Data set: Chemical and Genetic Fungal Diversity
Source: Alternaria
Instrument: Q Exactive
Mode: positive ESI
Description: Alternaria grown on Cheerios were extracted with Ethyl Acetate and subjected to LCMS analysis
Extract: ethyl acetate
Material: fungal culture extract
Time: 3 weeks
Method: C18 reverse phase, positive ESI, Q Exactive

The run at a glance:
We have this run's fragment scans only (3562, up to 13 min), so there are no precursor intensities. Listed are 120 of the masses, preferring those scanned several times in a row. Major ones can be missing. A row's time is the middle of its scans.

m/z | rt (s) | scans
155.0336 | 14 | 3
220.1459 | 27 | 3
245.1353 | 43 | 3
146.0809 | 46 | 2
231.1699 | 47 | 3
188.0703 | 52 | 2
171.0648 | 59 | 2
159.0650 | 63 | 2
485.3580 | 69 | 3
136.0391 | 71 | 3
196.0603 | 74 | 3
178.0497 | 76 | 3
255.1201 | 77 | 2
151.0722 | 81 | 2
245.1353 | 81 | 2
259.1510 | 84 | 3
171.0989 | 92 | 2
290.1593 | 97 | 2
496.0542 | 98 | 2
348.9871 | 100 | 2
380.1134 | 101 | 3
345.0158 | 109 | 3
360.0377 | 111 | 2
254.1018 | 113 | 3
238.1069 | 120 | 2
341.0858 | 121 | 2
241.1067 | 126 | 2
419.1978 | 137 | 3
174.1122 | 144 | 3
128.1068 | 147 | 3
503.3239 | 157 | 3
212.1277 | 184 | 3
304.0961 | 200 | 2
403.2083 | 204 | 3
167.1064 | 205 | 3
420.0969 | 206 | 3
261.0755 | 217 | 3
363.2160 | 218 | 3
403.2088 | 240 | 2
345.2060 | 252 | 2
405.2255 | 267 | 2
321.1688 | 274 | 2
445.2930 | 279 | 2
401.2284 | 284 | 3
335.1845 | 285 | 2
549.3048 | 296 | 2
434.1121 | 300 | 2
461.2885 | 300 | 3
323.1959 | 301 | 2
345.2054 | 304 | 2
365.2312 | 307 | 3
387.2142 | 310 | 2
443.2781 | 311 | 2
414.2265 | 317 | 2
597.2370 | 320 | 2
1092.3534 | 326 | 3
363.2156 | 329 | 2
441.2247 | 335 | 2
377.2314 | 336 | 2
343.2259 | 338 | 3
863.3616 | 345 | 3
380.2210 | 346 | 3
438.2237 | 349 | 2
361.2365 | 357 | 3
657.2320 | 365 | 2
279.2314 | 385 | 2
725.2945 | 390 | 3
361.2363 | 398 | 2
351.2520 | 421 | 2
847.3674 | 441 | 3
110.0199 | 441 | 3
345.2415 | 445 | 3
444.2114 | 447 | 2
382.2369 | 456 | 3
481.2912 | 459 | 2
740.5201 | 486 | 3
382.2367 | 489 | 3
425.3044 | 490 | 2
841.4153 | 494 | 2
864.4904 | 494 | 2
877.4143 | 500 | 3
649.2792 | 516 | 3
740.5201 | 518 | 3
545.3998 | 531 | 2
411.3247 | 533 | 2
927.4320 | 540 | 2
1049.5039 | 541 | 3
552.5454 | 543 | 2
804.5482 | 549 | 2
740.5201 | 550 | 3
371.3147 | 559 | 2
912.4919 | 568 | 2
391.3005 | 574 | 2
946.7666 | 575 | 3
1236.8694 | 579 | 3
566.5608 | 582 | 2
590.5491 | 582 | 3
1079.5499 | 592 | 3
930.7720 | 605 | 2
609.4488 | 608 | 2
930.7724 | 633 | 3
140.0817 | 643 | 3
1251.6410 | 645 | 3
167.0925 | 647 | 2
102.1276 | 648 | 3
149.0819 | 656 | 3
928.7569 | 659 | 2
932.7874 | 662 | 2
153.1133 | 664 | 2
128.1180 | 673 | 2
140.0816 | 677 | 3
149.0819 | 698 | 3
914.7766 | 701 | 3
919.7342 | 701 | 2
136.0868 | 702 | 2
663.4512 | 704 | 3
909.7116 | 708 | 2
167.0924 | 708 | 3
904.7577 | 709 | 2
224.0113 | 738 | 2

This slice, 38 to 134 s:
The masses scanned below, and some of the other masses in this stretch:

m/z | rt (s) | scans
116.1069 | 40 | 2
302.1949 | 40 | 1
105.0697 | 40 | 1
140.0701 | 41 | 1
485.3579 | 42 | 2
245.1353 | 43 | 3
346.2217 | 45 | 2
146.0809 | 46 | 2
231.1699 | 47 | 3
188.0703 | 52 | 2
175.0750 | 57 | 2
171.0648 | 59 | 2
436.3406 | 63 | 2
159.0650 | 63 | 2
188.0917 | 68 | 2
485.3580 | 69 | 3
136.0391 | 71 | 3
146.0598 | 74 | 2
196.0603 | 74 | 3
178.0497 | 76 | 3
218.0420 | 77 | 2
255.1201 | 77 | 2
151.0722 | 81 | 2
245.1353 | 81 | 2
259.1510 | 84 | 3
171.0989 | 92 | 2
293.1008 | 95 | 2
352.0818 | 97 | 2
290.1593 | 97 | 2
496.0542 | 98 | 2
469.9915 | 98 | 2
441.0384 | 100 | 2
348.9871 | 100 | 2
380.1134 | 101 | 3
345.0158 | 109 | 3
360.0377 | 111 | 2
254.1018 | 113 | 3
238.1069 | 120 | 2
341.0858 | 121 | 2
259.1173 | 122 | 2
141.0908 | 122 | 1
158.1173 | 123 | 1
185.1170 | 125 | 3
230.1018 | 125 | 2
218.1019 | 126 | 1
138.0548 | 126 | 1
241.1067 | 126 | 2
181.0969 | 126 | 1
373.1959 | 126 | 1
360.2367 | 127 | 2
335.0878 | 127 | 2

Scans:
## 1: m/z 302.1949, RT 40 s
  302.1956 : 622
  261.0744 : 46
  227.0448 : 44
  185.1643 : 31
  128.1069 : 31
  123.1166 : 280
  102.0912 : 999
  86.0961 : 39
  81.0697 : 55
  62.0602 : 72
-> [M+H]+ of C15H27NO5; best candidate, uncertain: CC1(C)CC(OC(=O)CCC(=O)O)CC(C)(C)N1CCO. Confidence 0.64.
Possible structures for C15H27NO5 [M+H]+ (probability):
- CC1(C)CC(OC(=O)CCC(=O)O)CC(C)(C)N1CCO (0.64)
- CC1(C)CC(O)CC(C)(C)N1CCOC(=O)CCC(=O)O (0.05)
- CCON1C(C)(C)CC(OC(=O)CCC(=O)O)CC1(C)C (0.04)
- CC(O)N1C(C)(C)CC(OC(=O)CCC(=O)O)CC1(C)C (0.03)
- not listed (0.24)
Peak formulas, by exact mass:
- m/z 62.0602 C2H8NO+
- m/z 81.0697 C6H9+
- m/z 102.0912 C5H12NO+
- m/z 123.1166 C9H15+ (loss of C6H13NO5)
- m/z 302.1956 C15H28NO5+ precursor

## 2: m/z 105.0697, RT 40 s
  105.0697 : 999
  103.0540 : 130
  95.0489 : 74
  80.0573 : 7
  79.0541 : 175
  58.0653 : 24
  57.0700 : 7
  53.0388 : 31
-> The ion is C8H9+.

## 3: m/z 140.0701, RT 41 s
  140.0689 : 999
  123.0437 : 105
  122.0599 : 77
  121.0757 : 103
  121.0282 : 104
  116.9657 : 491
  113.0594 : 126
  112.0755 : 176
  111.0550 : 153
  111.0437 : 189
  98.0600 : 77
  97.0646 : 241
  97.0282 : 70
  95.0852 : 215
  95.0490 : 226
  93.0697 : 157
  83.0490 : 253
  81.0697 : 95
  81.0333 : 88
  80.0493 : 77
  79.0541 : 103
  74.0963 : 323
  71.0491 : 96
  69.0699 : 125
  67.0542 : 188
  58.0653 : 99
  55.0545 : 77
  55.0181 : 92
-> The ion is C7H10NO2+. Confidence 0.95.
Peak formulas, by exact mass:
- m/z 55.0181 C3H3O+ (loss of C4H7NO)
- m/z 55.0545 C4H7+ (loss of C3H3NO2)
- m/z 58.0653 C3H8N+ (loss of C4H2O2)
- m/z 67.0542 C5H7+ (loss of C2H3NO2)
- m/z 69.0699 C5H9+ (loss of C2HNO2)
- m/z 71.0491 C4H7O+ (loss of C3H3NO)
- m/z 79.0541 C6H7+ (loss of CH3NO2)
- m/z 80.0493 C5H6N+ (loss of C2H4O2)
- m/z 81.0333 C5H5O+ (loss of C2H5NO)
- m/z 81.0697 C6H9+ (loss of CHNO2)
- m/z 83.0490 C5H7O+ (loss of C2H3NO)
- m/z 95.0490 C6H7O+ (loss of CH3NO)
- m/z 97.0282 C5H5O2+ (loss of C2H5N)
- m/z 97.0646 C6H9O+ (loss of HNCO)
- m/z 98.0600 C5H8NO+ (loss of C2H2O)
- m/z 111.0437 C6H7O2+ (loss of CH3N)
- m/z 112.0755 C6H10NO+ (loss of CO)
- m/z 113.0594 C6H9O2+ (loss of HCN)
- m/z 122.0599 C7H8NO+ (loss of H2O)
- m/z 123.0437 C7H7O2+ (loss of NH3)
- m/z 140.0689 C7H10NO2+ precursor

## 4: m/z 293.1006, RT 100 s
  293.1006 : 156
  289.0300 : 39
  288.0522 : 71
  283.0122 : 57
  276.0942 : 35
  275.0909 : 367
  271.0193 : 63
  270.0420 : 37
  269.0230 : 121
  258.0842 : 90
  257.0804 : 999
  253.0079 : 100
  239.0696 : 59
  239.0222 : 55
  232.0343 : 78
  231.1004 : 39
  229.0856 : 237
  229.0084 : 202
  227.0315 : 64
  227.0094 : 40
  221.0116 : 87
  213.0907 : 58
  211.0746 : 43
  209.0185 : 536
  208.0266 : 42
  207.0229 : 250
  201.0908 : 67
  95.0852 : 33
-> [M+H]+ of C15H16O6; best candidate, uncertain: Altenuene, COc1cc(O)c2c(c1)C1=CC(O)C(O)CC1(C)OC2=O. Confidence 0.61.
Possible structures for C15H16O6 [M+H]+ (probability):
- Altenuene, COc1cc(O)c2c(c1)C1=CC(O)C(O)CC1(C)OC2=O (0.61)
- not listed (0.39)
Peak formulas, by exact mass:
- m/z 201.0908 C13H13O2+ (loss of C2H4O4)
- m/z 211.0746 C14H11O2+
- m/z 213.0907 C14H13O2+ (loss of CH4O4)
- m/z 229.0856 C14H13O3+ (loss of CH2O2 + H2O)
- m/z 239.0696 C15H11O3+ (loss of 3 H2O)
- m/z 257.0804 C15H13O4+ (loss of 2 H2O)
- m/z 275.0909 C15H15O5+ (loss of H2O)
- m/z 293.1006 C15H17O6+ precursor

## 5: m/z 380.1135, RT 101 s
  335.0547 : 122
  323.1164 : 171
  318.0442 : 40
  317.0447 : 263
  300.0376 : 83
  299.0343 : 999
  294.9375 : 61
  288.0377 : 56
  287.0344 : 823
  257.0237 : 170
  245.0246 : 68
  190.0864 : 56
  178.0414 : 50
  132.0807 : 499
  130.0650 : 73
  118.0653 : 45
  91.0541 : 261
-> Neutral losses: C2H7N to 335.0547. By mass alone: 132.0807 C9H10N+, 130.0650 C9H8N+, 91.0541 C7H7+. Possible markers: 91.0541 (benzyl or tropylium).

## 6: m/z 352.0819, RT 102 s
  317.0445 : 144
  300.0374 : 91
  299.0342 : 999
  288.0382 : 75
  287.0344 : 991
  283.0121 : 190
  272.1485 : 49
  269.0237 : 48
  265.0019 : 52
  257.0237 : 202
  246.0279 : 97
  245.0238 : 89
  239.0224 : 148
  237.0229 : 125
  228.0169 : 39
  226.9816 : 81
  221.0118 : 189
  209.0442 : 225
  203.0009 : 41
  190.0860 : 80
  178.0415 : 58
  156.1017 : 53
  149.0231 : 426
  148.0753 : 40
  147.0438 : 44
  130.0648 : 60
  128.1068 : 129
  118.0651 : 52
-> Probably not a sample metabolite as such: calcium adduct ion, CaC15H20O7+. Confidence 0.59.

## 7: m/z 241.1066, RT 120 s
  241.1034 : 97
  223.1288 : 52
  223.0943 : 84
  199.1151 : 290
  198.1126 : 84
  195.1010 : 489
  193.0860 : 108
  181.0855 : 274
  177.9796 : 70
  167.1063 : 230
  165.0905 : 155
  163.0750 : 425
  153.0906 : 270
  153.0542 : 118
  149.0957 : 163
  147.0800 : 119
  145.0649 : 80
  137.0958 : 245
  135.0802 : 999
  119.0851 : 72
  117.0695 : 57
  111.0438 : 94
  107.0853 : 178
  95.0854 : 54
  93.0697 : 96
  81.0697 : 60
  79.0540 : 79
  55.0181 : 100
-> C12H17O5+; most likely C12H16O5 as [M+H]+. No structure assigned. Confidence 0.90.
Peak formulas, by exact mass:
- m/z 55.0181 C3H3O+ (loss of C9H14O4)
- m/z 79.0540 C6H7+ (loss of C6H10O5)
- m/z 81.0697 C6H9+ (loss of C6H8O5)
- m/z 93.0697 C7H9+ (loss of C5H8O5)
- m/z 95.0854 C7H11+ (loss of C5H6O5)
- m/z 107.0853 C8H11+ (loss of C4H6O5)
- m/z 111.0438 C6H7O2+ (loss of C6H10O3)
- m/z 117.0695 C9H9+ (loss of C3H8O5)
- m/z 119.0851 C9H11+ (loss of C3H6O5)
- m/z 135.0802 C9H11O+ (loss of C3H6O4)
- m/z 137.0958 C9H13O+ (loss of C3H4O4)
- m/z 145.0649 C10H9O+
- m/z 147.0800 C10H11O+ (loss of C2H6O4)
- m/z 149.0957 C10H13O+ (loss of C2H4O4)
- m/z 153.0542 C8H9O3+ (loss of C4H8O2)
- m/z 153.0906 C9H13O2+ (loss of C3H4O3)
- m/z 163.0750 C10H11O2+ (loss of C2H6O3)
- m/z 165.0905 C10H13O2+ (loss of C2H4O3)
- m/z 167.1063 C10H15O2+ (loss of C2H2O3)
- m/z 181.0855 C10H13O3+ (loss of C2H4O2)
- m/z 193.0860 C11H13O3+ (loss of CH4O2)
- m/z 195.1010 C11H15O3+ (loss of CH2O2)

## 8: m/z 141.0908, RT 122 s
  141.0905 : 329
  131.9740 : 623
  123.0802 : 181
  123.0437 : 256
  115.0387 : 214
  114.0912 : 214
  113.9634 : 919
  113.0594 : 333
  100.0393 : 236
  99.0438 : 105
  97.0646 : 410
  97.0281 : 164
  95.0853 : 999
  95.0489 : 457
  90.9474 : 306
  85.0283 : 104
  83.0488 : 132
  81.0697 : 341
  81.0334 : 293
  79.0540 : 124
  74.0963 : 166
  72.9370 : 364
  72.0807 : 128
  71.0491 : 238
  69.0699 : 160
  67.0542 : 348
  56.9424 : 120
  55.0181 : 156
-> The ion is C8H13O2+. Confidence 0.99.
Peak formulas, by exact mass:
- m/z 55.0181 C3H3O+ (loss of C5H10O)
- m/z 67.0542 C5H7+ (loss of C3H6O2)
- m/z 69.0699 C5H9+ (loss of C3H4O2)
- m/z 71.0491 C4H7O+ (loss of C4H6O)
- m/z 79.0540 C6H7+ (loss of C2H6O2)
- m/z 81.0334 C5H5O+ (loss of C3H8O)
- m/z 81.0697 C6H9+ (loss of C2H4O2)
- m/z 83.0488 C5H7O+ (loss of C3H6O)
- m/z 85.0283 C4H5O2+ (loss of C4H8)
- m/z 95.0489 C6H7O+ (loss of C2H6O)
- m/z 95.0853 C7H11+ (loss of CH2O2)
- m/z 97.0281 C5H5O2+ (loss of C3H8)
- m/z 97.0646 C6H9O+ (loss of C2H4O)
- m/z 99.0438 C5H7O2+ (loss of C3H6)
- m/z 113.0594 C6H9O2+ (loss of C2H4)
- m/z 123.0802 C8H11O+ (loss of H2O)
- m/z 141.0905 C8H13O2+ precursor

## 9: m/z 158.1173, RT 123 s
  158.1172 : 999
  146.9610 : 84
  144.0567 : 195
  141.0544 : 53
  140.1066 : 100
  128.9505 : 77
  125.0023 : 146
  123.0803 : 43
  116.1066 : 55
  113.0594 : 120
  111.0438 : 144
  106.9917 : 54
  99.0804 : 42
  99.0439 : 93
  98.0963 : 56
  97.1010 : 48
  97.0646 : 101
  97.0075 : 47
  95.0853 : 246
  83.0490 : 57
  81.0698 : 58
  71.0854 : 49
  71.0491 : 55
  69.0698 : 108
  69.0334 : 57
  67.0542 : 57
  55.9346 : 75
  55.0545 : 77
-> The ion is C8H16NO2+. Confidence 0.92.
Peak formulas, by exact mass:
- m/z 55.0545 C4H7+ (loss of C4H9NO2)
- m/z 67.0542 C5H7+ (loss of C3H9NO2)
- m/z 69.0334 C4H5O+ (loss of C4H11NO)
- m/z 69.0698 C5H9+ (loss of C3H7NO2)
- m/z 71.0491 C4H7O+ (loss of C4H9NO)
- m/z 71.0854 C5H11+ (loss of C3H5NO2)
- m/z 81.0698 C6H9+ (loss of C2H7NO2)
- m/z 83.0490 C5H7O+ (loss of C3H9NO)
- m/z 95.0853 C7H11+ (loss of CH5NO2)
- m/z 97.0646 C6H9O+ (loss of C2H7NO)
- m/z 97.1010 C7H13+ (loss of CH3NO2)
- m/z 98.0963 C6H12N+ (loss of C2H4O2)
- m/z 99.0439 C5H7O2+ (loss of C3H9N)
- m/z 99.0804 C6H11O+ (loss of C2H5NO)
- m/z 113.0594 C6H9O2+ (loss of C2H7N)
- m/z 116.1066 C6H14NO+ (loss of C2H2O)
- m/z 123.0803 C8H11O+ (loss of H2O + NH3)
- m/z 140.1066 C8H14NO+ (loss of H2O)
- m/z 158.1172 C8H16NO2+ precursor

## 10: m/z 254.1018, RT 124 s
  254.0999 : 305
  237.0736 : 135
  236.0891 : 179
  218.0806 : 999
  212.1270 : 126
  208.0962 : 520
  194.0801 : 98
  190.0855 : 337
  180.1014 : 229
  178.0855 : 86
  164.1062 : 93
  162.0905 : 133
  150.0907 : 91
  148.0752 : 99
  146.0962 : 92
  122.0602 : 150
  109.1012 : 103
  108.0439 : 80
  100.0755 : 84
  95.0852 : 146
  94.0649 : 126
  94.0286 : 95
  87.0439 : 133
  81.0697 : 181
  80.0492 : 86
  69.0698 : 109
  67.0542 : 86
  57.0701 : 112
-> The ion is C12H16NO5+. Confidence 1.00.
Peak formulas, by exact mass:
- m/z 57.0701 C4H9+ (loss of C8H7NO5)
- m/z 67.0542 C5H7+ (loss of C7H9NO5)
- m/z 69.0698 C5H9+ (loss of C7H7NO5)
- m/z 80.0492 C5H6N+ (loss of C7H10O5)
- m/z 81.0697 C6H9+ (loss of C6H7NO5)
- m/z 87.0439 C4H7O2+ (loss of C8H9NO3)
- m/z 94.0286 C5H4NO+ (loss of C7H12O4)
- m/z 94.0649 C6H8N+ (loss of C6H8O5)
- m/z 95.0852 C7H11+ (loss of C5H5NO5)
- m/z 100.0755 C5H10NO+ (loss of C7H6O4)
- m/z 108.0439 C6H6NO+ (loss of C6H10O4)
- m/z 109.1012 C8H13+ (loss of C4H3NO5)
- m/z 122.0602 C7H8NO+ (loss of C5H8O4)
- m/z 146.0962 C10H12N+ (loss of C2H4O5)
- m/z 148.0752 C9H10NO+ (loss of C3H6O4)
- m/z 150.0907 C9H12NO+ (loss of C3H4O4)
- m/z 162.0905 C10H12NO+ (loss of C2H4O4)
- m/z 164.1062 C10H14NO+ (loss of C2H2O4)
- m/z 178.0855 C10H12NO2+ (loss of C2H4O3)
- m/z 180.1014 C10H14NO2+ (loss of C2H2O3)
- m/z 190.0855 C11H12NO2+ (loss of CH2O2 + H2O)
- m/z 194.0801 C10H12NO3+ (loss of C2H4O2)
- m/z 208.0962 C11H14NO3+ (loss of CH2O2)
- m/z 218.0806 C12H12NO3+ (loss of 2 H2O)
- m/z 254.0999 C12H16NO5+ precursor

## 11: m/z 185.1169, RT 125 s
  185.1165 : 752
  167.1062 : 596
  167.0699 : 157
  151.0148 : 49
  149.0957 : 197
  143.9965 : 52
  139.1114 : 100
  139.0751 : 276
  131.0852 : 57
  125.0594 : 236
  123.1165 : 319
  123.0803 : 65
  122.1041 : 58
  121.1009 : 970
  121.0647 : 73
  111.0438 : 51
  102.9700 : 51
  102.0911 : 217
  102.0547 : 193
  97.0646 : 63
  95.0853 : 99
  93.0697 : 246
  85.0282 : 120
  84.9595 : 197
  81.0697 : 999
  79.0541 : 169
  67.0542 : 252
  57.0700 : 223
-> C10H17O3+; most likely C10H16O3 as [M+H]+. No structure assigned. Confidence 0.92.
Peak formulas, by exact mass:
- m/z 57.0700 C4H9+ (loss of C6H8O3)
- m/z 67.0542 C5H7+ (loss of C5H10O3)
- m/z 79.0541 C6H7+ (loss of C4H10O3)
- m/z 81.0697 C6H9+ (loss of C4H8O3)
- m/z 85.0282 C4H5O2+ (loss of C6H12O)
- m/z 93.0697 C7H9+ (loss of C3H8O3)
- m/z 95.0853 C7H11+ (loss of C3H6O3)
- m/z 97.0646 C6H9O+ (loss of C4H8O2)
- m/z 111.0438 C6H7O2+ (loss of C4H10O)
- m/z 121.0647 C8H9O+
- m/z 121.1009 C9H13+ (loss of CH2O2 + H2O)
- m/z 123.0803 C8H11O+ (loss of C2H6O2)
- m/z 123.1165 C9H15+ (loss of CH2O3)
- m/z 125.0594 C7H9O2+ (loss of C3H8O)
- m/z 131.0852 C10H11+ (loss of 3 H2O)
- m/z 139.0751 C8H11O2+ (loss of C2H6O)
- m/z 139.1114 C9H15O+ (loss of CH2O2)
- m/z 149.0957 C10H13O+ (loss of 2 H2O)
- m/z 167.1062 C10H15O2+ (loss of H2O)
- m/z 185.1165 C10H17O3+ precursor

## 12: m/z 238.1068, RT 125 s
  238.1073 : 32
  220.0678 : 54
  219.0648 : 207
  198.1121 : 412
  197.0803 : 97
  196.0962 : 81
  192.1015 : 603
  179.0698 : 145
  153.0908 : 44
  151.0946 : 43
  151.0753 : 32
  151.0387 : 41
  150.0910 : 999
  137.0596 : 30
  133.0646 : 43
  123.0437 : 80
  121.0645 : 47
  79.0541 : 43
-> C12H16NO4+; most likely C12H15NO4 as [M+H]+. No structure assigned. Confidence 0.99. Class: Carboxylic acids and derivatives.
Peak formulas, by exact mass:
- m/z 79.0541 C6H7+ (loss of C6H9NO4)
- m/z 121.0645 C8H9O+ (loss of C4H7NO3)
- m/z 123.0437 C7H7O2+ (loss of C5H9NO2)
- m/z 133.0646 C9H9O+ (loss of C3H7NO3)
- m/z 150.0910 C9H12NO+ (loss of C3H4O3)
- m/z 151.0387 C8H7O3+ (loss of C4H9NO)
- m/z 153.0908 C9H13O2+ (loss of C3H3NO2)
- m/z 179.0698 C10H11O3+ (loss of C2H5NO)
- m/z 192.1015 C11H14NO2+ (loss of CH2O2)
- m/z 196.0962 C10H14NO3+ (loss of C2H2O)
- m/z 197.0803 C10H13O4+ (loss of C2H3N)
- m/z 238.1073 C12H16NO4+ precursor

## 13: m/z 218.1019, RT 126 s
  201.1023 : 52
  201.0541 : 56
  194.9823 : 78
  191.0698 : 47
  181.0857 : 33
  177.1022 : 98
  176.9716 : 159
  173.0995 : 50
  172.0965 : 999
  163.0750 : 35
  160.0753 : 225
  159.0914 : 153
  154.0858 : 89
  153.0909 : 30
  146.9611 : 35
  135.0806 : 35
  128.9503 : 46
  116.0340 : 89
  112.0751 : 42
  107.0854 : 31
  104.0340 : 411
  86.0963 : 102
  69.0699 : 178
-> C9H16NO5+; most likely C9H15NO5 as [M+H]+. No structure assigned. Confidence 0.99. Class: Carboxylic acids and derivatives.
Peak formulas, by exact mass:
- m/z 69.0699 C5H9+ (loss of C4H7NO5)
- m/z 86.0963 C5H12N+ (loss of C4H4O5)
- m/z 104.0340 C3H6NO3+ (loss of C6H10O2)
- m/z 112.0751 C6H10NO+ (loss of C3H6O4)
- m/z 116.0340 C4H6NO3+ (loss of C5H10O2)
- m/z 154.0858 C8H12NO2+ (loss of CH2O2 + H2O)
- m/z 172.0965 C8H14NO3+ (loss of CH2O2)

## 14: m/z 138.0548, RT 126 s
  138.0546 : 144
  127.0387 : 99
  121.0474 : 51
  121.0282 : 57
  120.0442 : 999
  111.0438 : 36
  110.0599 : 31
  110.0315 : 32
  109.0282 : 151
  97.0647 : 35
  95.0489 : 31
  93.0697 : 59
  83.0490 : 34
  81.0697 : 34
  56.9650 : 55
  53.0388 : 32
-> The ion is C7H8NO2+. Confidence 1.00.
Peak formulas, by exact mass:
- m/z 109.0282 C6H5O2+ (loss of CH3N)
- m/z 120.0442 C7H6NO+ (loss of H2O)
- m/z 121.0282 C7H5O2+ (loss of NH3)
- m/z 138.0546 C7H8NO2+ precursor

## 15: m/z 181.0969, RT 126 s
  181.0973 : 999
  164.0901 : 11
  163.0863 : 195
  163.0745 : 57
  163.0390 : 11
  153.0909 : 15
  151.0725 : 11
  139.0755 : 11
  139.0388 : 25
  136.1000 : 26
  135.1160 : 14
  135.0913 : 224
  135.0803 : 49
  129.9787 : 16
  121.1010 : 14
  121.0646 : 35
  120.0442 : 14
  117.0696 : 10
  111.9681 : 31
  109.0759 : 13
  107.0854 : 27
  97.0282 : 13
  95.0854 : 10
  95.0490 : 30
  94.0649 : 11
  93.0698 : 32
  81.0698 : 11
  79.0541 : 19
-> The ion is C9H13N2O2+. Confidence 0.99.
Peak formulas, by exact mass:
- m/z 79.0541 C6H7+ (loss of C3H6N2O2)
- m/z 81.0698 C6H9+ (loss of C3H4N2O2)
- m/z 93.0698 C7H9+ (loss of C2H4N2O2)
- m/z 94.0649 C6H8N+ (loss of C3H5NO2)
- m/z 95.0490 C6H7O+ (loss of C3H6N2O)
- m/z 95.0854 C7H11+ (loss of C2H2N2O2)
- m/z 97.0282 C5H5O2+ (loss of C4H8N2)
- m/z 107.0854 C8H11+ (loss of CH2N2O2)
- m/z 109.0759 C6H9N2+ (loss of C3H4O2)
- m/z 120.0442 C7H6NO+ (loss of C2H7NO)
- m/z 121.0646 C8H9O+ (loss of CH4N2O)
- m/z 135.0913 C8H11N2+ (loss of CH2O2)
- m/z 136.1000 C8H12N2+•
- m/z 139.0755 C8H11O2+ (loss of CH2N2)
- m/z 163.0863 C9H11N2O+ (loss of H2O)
- m/z 181.0973 C9H13N2O2+ precursor

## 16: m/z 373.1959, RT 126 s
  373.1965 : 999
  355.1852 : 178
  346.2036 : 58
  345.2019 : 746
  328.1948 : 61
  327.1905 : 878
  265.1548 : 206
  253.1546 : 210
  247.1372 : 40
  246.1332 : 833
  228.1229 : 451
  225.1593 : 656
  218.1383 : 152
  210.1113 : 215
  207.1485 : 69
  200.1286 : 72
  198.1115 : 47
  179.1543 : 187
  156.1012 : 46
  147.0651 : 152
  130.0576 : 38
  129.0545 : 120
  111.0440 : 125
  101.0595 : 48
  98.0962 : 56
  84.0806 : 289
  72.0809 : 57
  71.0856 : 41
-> The ion is C17H29N2O7+. Confidence 0.99.
Peak formulas, by exact mass:
- m/z 71.0856 C5H11+
- m/z 72.0809 C4H10N+
- m/z 84.0806 C5H10N+
- m/z 98.0962 C6H12N+
- m/z 101.0595 C5H9O2+
- m/z 111.0440 C6H7O2+
- m/z 129.0545 C6H9O3+
- m/z 147.0651 C6H11O4+
- m/z 156.1012 C8H14NO2+
- m/z 179.1543 C11H19N2+ (loss of C6H10O7)
- m/z 198.1115 C10H16NO3+ (loss of C7H13NO4)
- m/z 200.1286 C10H18NO3+ (loss of C7H11NO4)
- m/z 207.1485 C12H19N2O+ (loss of C5H10O6)
- m/z 210.1113 C11H16NO3+ (loss of C6H13NO4)
- m/z 218.1383 C10H20NO4+ (loss of C7H9NO3)
- m/z 225.1593 C12H21N2O2+ (loss of C5H8O5)
- m/z 228.1229 C11H18NO4+ (loss of C6H11NO3)
- m/z 246.1332 C11H20NO5+ (loss of C6H9NO2)
- m/z 253.1546 C13H21N2O3+ (loss of C4H8O4)
- m/z 265.1548 C14H21N2O3+ (loss of C3H8O4)
- m/z 327.1905 C16H27N2O5+ (loss of CH2O2)
- m/z 345.2019 C16H29N2O6+ (loss of CO)
- m/z 355.1852 C17H27N2O6+ (loss of H2O)
- m/z 373.1965 C17H29N2O7+ precursor

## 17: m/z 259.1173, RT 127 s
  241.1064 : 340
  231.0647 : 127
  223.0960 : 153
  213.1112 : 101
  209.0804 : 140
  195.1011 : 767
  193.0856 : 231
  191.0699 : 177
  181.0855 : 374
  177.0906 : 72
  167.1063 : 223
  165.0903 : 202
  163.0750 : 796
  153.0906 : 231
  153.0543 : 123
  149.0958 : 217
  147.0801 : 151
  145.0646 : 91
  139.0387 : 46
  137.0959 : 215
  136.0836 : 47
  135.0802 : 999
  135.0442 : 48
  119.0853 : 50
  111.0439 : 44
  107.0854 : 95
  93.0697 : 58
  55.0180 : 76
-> C12H19O6+; most likely C12H18O6 as [M+H]+. No structure assigned. Confidence 0.95.
Peak formulas, by exact mass:
- m/z 55.0180 C3H3O+
- m/z 93.0697 C7H9+ (loss of C5H10O6)
- m/z 107.0854 C8H11+ (loss of C4H8O6)
- m/z 111.0439 C6H7O2+ (loss of C6H12O4)
- m/z 119.0853 C9H11+ (loss of C3H8O6)
- m/z 135.0442 C8H7O2+
- m/z 135.0802 C9H11O+ (loss of C3H8O5)
- m/z 137.0959 C9H13O+ (loss of C3H6O5)
- m/z 139.0387 C7H7O3+ (loss of C5H12O3)
- m/z 145.0646 C10H9O+
- m/z 147.0801 C10H11O+
- m/z 149.0958 C10H13O+ (loss of C2H6O5)
- m/z 153.0543 C8H9O3+ (loss of C4H10O3)
- m/z 153.0906 C9H13O2+ (loss of C3H6O4)
- m/z 163.0750 C10H11O2+
- m/z 165.0903 C10H13O2+ (loss of C2H6O4)
- m/z 167.1063 C10H15O2+ (loss of C2H4O4)
- m/z 177.0906 C11H13O2+
- m/z 181.0855 C10H13O3+ (loss of C2H6O3)
- m/z 191.0699 C11H11O3+
- m/z 193.0856 C11H13O3+
- m/z 195.1011 C11H15O3+ (loss of CH2O2 + H2O)
- m/z 209.0804 C11H13O4+
- m/z 213.1112 C11H17O4+ (loss of CH2O2)
- m/z 223.0960 C12H15O4+ (loss of 2 H2O)
- m/z 241.1064 C12H17O5+ (loss of H2O)

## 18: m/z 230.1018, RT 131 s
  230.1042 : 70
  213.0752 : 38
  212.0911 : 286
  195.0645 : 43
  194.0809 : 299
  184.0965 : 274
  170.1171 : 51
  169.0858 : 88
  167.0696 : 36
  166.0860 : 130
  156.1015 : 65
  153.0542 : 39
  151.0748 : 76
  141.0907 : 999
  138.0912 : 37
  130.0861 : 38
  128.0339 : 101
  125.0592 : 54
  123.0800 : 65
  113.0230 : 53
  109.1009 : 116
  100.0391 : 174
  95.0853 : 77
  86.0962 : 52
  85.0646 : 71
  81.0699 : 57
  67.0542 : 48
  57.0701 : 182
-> C10H16NO5+; most likely C10H15NO5 as [M+H]+. No structure assigned. Confidence 0.81.
Peak formulas, by exact mass:
- m/z 57.0701 C4H9+ (loss of C6H7NO5)
- m/z 67.0542 C5H7+ (loss of C5H9NO5)
- m/z 81.0699 C6H9+ (loss of C4H7NO5)
- m/z 85.0646 C5H9O+ (loss of C5H7NO4)
- m/z 86.0962 C5H12N+ (loss of C5H4O5)
- m/z 95.0853 C7H11+ (loss of C3H5NO5)
- m/z 100.0391 C4H6NO2+ (loss of C6H10O3)
- m/z 109.1009 C8H13+ (loss of C2H3NO5)
- m/z 113.0230 C5H5O3+ (loss of C5H11NO2)
- m/z 123.0800 C8H11O+ (loss of C2H5NO4)
- m/z 125.0592 C7H9O2+ (loss of C3H7NO3)
- m/z 128.0339 C5H6NO3+ (loss of C5H10O2)
- m/z 141.0907 C8H13O2+ (loss of C2H3NO3)
- m/z 151.0748 C9H11O2+ (loss of CH5NO3)
- m/z 156.1015 C8H14NO2+ (loss of C2H2O3)
- m/z 166.0860 C9H12NO2+ (loss of CH2O2 + H2O)
- m/z 169.0858 C9H13O3+ (loss of CH3NO2)
- m/z 184.0965 C9H14NO3+ (loss of CH2O2)
- m/z 194.0809 C10H12NO3+ (loss of 2 H2O)
- m/z 195.0645 C10H11O4+ (loss of H2O + NH3)
- m/z 212.0911 C10H14NO4+ (loss of H2O)
- m/z 230.1042 C10H16NO5+ precursor

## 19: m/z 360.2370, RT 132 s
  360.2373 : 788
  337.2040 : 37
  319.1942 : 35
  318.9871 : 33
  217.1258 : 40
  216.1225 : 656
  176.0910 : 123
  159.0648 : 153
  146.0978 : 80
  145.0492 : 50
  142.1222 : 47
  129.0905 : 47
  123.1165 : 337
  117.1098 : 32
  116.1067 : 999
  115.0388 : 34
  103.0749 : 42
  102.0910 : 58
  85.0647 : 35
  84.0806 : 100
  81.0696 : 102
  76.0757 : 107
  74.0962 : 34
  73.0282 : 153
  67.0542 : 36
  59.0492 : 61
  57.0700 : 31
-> C18H34NO6+; most likely C18H33NO6 as [M+H]+. No structure assigned. Confidence 0.92.
Peak formulas, by exact mass:
- m/z 59.0492 C3H7O+
- m/z 73.0282 C3H5O2+
- m/z 76.0757 C3H10NO+
- m/z 81.0696 C6H9+
- m/z 84.0806 C5H10N+
- m/z 102.0910 C5H12NO+
- m/z 103.0749 C5H11O2+
- m/z 116.1067 C6H14NO+
- m/z 123.1165 C9H15+
- m/z 129.0905 C7H13O2+
- m/z 142.1222 C8H16NO+
- m/z 145.0492 C6H9O4+
- m/z 159.0648 C7H11O4+
- m/z 176.0910 C7H14NO4+ (loss of C11H20O2)
- m/z 216.1225 C10H18NO4+ (loss of C8H16O2)
- m/z 360.2373 C18H34NO6+ precursor

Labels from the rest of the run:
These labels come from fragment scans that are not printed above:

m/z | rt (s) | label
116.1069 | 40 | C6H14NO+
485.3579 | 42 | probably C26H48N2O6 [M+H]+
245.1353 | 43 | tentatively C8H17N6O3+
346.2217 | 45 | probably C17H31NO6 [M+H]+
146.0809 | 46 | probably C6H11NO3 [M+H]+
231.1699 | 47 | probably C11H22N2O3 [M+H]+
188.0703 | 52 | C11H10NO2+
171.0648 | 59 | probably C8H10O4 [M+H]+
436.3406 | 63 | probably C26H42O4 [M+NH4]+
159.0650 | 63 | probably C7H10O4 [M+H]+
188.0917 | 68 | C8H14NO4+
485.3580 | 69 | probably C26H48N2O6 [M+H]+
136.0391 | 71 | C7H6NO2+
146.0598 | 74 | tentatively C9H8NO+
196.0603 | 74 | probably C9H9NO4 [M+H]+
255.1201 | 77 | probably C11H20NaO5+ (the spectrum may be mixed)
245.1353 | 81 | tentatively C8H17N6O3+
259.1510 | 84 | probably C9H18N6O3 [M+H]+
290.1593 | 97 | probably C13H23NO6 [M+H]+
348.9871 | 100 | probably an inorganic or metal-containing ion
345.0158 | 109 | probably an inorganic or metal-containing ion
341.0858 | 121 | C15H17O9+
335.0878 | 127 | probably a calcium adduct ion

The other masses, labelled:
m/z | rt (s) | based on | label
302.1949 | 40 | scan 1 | tentatively CC1(C)CC(OC(=O)CCC(=O)O)CC(C)(C)N1CCO, C15H27NO5 [M+H]+, usually a lab contaminant
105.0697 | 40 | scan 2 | probably C8H9+
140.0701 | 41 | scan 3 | C7H10NO2+
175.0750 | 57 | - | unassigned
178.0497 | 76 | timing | probably [M+H-H2O]+ of the molecule that gives 196.0603 (C9H9NO4)
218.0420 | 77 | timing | probably [M+Na]+ of the molecule that gives 196.0603 (C9H9NO4)
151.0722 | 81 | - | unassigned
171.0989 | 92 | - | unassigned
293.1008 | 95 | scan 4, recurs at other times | tentatively Altenuene, C15H16O6 [M+H]+ (perhaps background, or a peak's tail)
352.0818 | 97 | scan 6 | probably a calcium adduct ion
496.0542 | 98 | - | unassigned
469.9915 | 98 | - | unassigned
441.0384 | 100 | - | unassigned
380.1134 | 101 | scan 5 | unassigned
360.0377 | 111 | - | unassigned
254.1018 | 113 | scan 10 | C12H16NO5+
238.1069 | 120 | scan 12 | probably C12H15NO4 [M+H]+
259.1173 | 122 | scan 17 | probably C12H18O6 [M+H]+
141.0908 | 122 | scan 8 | C8H13O2+
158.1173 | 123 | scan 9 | C8H16NO2+
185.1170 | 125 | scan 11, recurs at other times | probably C10H16O3 [M+H]+ (perhaps background, or a peak's tail)
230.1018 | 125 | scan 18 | probably C10H15NO5 [M+H]+
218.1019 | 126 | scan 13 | probably C9H15NO5 [M+H]+
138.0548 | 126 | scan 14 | C7H8NO2+
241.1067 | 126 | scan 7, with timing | probably [M+H-H2O]+ of the molecule that gives 259.1173 (C12H18O6)
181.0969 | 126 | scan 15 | C9H13N2O2+
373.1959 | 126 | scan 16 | C17H29N2O7+
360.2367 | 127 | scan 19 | probably C18H33NO6 [M+H]+

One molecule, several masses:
- At 74 s, 3 masses probably come from one molecule, C9H9NO4: 196.0603 [M+H]+, 218.0420 [M+Na]+ and 178.0497 [M+H-H2O]+.
- At 122 s, 2 masses probably come from one molecule, C12H18O6: 259.1173 [M+H]+ and 241.1067 [M+H-H2O]+.